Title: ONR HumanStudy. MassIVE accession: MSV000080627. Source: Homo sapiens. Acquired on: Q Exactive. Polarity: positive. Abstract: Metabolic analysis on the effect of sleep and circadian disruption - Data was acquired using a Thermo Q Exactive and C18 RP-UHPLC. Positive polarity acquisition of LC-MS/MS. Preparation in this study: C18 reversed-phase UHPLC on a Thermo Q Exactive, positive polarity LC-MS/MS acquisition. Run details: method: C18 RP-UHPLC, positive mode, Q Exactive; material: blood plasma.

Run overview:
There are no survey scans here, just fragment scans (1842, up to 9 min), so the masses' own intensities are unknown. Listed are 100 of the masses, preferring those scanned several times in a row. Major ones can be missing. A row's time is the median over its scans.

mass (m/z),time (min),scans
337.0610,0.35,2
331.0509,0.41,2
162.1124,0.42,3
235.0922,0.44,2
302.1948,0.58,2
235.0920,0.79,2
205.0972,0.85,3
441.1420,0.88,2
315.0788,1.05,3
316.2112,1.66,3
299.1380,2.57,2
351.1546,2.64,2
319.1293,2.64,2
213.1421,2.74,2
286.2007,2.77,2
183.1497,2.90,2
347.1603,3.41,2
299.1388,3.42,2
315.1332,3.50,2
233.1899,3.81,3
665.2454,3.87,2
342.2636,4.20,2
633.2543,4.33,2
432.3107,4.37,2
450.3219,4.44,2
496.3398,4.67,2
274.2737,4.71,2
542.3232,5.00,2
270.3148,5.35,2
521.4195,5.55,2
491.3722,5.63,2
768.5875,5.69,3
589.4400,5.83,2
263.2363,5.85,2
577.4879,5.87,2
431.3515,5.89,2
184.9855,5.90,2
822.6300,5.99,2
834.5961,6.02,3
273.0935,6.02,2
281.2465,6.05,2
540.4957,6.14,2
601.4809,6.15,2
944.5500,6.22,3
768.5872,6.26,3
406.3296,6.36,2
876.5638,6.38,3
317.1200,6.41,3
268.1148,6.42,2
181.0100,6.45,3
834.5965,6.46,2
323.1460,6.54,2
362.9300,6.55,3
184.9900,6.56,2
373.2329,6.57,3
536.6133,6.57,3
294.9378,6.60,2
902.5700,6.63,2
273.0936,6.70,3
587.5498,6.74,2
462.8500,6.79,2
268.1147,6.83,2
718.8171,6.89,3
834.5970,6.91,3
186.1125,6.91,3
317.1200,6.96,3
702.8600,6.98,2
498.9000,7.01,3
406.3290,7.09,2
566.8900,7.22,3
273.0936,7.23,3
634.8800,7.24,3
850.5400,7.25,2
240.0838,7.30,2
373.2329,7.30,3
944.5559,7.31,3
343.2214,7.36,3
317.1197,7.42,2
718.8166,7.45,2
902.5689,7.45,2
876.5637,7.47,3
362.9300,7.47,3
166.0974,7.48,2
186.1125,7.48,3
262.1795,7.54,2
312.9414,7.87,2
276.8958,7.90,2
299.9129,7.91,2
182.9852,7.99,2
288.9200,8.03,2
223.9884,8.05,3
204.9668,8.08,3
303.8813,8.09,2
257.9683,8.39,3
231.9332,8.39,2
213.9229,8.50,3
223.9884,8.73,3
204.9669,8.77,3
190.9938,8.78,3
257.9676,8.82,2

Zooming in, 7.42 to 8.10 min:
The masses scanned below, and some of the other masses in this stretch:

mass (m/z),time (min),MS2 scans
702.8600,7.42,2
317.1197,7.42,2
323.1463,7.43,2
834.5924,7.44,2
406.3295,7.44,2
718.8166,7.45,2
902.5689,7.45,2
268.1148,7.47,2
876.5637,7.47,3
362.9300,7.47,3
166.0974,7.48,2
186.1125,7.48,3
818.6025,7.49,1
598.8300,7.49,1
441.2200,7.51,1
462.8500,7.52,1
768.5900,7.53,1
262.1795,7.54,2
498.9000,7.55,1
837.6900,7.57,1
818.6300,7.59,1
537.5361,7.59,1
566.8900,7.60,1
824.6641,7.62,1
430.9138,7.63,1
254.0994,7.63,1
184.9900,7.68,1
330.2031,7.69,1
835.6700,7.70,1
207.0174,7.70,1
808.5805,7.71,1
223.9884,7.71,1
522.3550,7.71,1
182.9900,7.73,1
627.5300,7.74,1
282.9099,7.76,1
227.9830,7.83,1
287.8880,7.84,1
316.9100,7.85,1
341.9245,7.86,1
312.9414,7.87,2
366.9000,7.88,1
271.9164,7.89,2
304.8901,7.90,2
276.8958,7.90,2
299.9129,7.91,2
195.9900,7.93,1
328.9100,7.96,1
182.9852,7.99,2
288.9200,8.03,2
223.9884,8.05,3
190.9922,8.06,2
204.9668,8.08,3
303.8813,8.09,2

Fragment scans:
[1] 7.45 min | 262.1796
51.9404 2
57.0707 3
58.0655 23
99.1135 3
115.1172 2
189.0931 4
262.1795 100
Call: Ion C16H24NO2+, likely [M+H]+ of C16H23NO2; structure open. This scan alone may not settle the call.
Peak formulas, by exact mass: 262.1795 = C16H24NO2+ precursor; 58.0655 = C3H8N+; 57.0707 = C4H9+
Possible structures for C16H25NO3 [M+H-H2O]+ (probability): 11% Axomadol, COc1cccc(C2(O)CC(O)CCC2CN(C)C)c1; 89% other

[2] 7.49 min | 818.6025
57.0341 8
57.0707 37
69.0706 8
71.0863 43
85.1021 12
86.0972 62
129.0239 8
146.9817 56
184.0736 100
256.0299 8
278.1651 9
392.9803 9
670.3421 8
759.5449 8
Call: By mass alone: 86.0972 C5H12N+, 71.0863 C5H11+, 69.0706 C5H9+, 57.0707 C4H9+, 57.0341 C3H5O+.

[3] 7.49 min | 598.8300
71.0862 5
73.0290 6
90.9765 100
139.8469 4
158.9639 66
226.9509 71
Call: Likely inorganic or metal-containing ion.

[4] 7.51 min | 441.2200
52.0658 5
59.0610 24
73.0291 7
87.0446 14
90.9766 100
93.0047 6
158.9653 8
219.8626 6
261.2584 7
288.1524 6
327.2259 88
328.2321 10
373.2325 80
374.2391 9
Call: By mass alone: 87.0446 C4H7O2+, 73.0291 C3H5O2+, 59.0610 C2H7N2+.

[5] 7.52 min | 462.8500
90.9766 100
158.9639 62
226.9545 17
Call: Reads as salt cluster ion (C4H8O10Cl2Na6K+).

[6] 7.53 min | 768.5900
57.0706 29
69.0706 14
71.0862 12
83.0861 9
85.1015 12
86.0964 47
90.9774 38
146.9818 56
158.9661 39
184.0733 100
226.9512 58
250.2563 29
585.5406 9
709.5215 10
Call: Probably PC O-36:4, C44H82NO7P, as [M+H]+. Much of the strong signal is not assigned to this ion.

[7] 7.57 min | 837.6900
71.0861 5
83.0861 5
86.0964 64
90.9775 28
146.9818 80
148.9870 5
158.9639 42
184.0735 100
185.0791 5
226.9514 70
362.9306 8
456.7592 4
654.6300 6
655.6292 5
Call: By mass alone: 86.0964 C5H12N+, 71.0861 C5H11+.

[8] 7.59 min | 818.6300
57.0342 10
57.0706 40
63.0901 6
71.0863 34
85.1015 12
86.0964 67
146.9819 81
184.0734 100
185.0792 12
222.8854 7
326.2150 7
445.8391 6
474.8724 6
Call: By mass alone: 86.0964 C5H12N+, 85.1015 C6H13+, 71.0863 C5H11+, 57.0706 C4H9+, 57.0342 C3H5O+.

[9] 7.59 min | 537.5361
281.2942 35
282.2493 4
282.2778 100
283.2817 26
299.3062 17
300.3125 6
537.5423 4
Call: [M+H]+ of C34H68N2O2; a weak lead is N-[2-(hexadecanoylamino)ethyl]hexadecanamide, CCCCCCCCCCCCCCCC(=O)NCCNC(=O)CCCCCCCCCCCCCCC or something close to it.
Peak formulas, by exact mass: 299.3062 = C18H39N2O+; 282.2778 = C18H36NO+; 281.2942 = C18H37N2+

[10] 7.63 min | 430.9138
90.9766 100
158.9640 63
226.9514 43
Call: Likely salt cluster ion.

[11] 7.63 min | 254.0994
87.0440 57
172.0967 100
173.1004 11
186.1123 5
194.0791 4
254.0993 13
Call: Tentatively 2-[acetyl(2-acetyloxyethyl)amino]ethyl acetate, CC(=O)OCCN(CCOC(C)=O)C(C)=O (C10H17NO5, [M+Na]+). Likely class: Carboxylic acids and derivatives.
Peak formulas, by exact mass: 254.0993 = C10H17NNaO5+ precursor; 194.0791 = C8H13NNaO3+ (loss of C2H4O2); 186.1123 = C9H16NO3+ (loss of CHNaO2); 172.0967 = C8H14NO3+ (loss of C2H3NaO2); 87.0440 = C4H7O2+
Possible structures for C10H17NO5 [M+Na]+ (probability): 65% 2-[acetyl(2-acetyloxyethyl)amino]ethyl acetate, CC(=O)OCCN(CCOC(C)=O)C(C)=O; 35% other

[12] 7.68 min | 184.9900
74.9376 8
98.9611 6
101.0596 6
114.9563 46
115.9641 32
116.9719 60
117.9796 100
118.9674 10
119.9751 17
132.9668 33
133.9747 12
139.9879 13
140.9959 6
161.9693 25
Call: Likely inorganic or metal-containing ion.

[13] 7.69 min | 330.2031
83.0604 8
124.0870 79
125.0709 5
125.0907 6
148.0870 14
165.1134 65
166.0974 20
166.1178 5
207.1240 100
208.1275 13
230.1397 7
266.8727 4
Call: By mass alone: 125.0709 C6H9N2O+, 83.0604 C4H7N2+.

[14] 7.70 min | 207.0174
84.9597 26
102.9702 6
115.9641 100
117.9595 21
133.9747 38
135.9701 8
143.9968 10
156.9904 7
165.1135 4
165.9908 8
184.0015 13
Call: Likely inorganic or metal-containing ion.

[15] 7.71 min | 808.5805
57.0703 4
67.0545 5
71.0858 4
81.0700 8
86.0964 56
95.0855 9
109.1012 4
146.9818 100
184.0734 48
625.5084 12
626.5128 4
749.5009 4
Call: Tentative composition C44H84NNaO8P+. Likely class: Glycerophospholipids.
Peak formulas, by exact mass: 146.9818 = C2H5NaO4P+; 109.1012 = C8H13+; 95.0855 = C7H11+; 86.0964 = C5H12N+; 81.0700 = C6H9+; 71.0858 = C5H11+; 67.0545 = C5H7+; 57.0703 = C4H9+

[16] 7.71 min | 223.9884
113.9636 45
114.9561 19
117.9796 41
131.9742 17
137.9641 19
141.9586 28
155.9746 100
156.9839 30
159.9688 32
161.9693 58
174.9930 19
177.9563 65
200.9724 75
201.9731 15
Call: Likely inorganic or metal-containing ion.

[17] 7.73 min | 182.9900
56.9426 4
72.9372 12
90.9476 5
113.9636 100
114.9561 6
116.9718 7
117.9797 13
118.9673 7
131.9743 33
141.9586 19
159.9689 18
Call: Likely inorganic or metal-containing ion.

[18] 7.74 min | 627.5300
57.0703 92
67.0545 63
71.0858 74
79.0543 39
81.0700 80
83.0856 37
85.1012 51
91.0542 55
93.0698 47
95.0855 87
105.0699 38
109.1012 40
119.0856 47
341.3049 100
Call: Tentative composition C41H71O4+.
Peak formulas, by exact mass: 341.3049 = C21H41O3+; 119.0856 = C9H11+; 109.1012 = C8H13+; 105.0699 = C8H9+; 95.0855 = C7H11+; 93.0698 = C7H9+; 91.0542 = C7H7+; 85.1012 = C6H13+; 83.0856 = C6H11+; 81.0700 = C6H9+; 79.0543 = C6H7+; 71.0858 = C5H11+; 67.0545 = C5H7+; 57.0703 = C4H9+

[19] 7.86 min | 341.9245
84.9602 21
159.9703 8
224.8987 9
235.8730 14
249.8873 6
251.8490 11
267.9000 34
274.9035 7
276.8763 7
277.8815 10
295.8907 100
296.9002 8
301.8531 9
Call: Likely inorganic or metal-containing ion.

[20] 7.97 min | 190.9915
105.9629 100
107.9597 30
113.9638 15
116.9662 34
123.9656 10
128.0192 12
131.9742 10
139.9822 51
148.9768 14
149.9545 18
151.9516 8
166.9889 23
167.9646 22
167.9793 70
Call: Likely inorganic or metal-containing ion.

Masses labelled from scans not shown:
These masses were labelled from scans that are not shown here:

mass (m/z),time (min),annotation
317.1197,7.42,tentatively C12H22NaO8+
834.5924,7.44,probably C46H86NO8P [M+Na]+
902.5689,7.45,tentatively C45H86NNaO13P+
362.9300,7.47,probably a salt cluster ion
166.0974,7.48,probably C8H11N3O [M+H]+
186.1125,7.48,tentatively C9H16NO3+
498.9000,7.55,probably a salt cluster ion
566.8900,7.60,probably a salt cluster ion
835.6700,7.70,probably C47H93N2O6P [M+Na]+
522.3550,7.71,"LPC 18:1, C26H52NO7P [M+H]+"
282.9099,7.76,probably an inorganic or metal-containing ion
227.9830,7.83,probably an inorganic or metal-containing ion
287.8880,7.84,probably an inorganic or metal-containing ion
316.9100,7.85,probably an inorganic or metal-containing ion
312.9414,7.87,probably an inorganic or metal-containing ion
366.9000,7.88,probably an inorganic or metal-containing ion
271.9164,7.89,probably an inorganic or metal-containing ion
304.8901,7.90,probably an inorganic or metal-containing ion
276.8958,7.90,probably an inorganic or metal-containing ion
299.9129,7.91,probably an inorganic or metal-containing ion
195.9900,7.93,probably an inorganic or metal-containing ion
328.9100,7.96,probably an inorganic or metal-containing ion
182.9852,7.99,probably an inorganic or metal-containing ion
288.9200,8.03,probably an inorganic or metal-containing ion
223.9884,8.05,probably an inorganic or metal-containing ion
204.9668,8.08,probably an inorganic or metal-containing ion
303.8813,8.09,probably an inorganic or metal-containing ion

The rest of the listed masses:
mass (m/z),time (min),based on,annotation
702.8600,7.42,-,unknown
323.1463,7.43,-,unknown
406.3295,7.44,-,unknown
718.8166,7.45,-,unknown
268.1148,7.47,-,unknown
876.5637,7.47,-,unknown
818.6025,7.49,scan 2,unknown
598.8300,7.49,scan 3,probably an inorganic or metal-containing ion
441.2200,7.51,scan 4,unknown
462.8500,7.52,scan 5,probably a salt cluster ion
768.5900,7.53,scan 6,"likely PC O-36:4, C44H82NO7P [M+H]+ (the spectrum may be mixed)"
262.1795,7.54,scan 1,probably C16H23NO2 [M+H]+
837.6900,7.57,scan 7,unknown
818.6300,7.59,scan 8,unknown
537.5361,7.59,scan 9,"tentatively N-[2-(hexadecanoylamino)ethyl]hexadecanamide or an isomer, C34H68N2O2 [M+H]+, usually a lab contaminant"
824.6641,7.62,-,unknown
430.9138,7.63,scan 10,probably a salt cluster ion
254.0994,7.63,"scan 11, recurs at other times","tentatively 2-[acetyl(2-acetyloxyethyl)amino]ethyl acetate, C10H17NO5 [M+Na]+, usually a lab contaminant (perhaps background, or a peak's tail)"
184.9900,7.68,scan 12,probably an inorganic or metal-containing ion
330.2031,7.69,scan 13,unknown
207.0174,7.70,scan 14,probably an inorganic or metal-containing ion
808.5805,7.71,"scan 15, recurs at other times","tentatively C44H84NNaO8P+ (perhaps background, or a peak's tail)"
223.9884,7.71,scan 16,probably an inorganic or metal-containing ion
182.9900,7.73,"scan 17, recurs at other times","probably an inorganic or metal-containing ion (perhaps background, or a peak's tail)"
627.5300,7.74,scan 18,tentatively C41H71O4+
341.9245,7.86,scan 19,probably an inorganic or metal-containing ion
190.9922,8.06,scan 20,probably an inorganic or metal-containing ion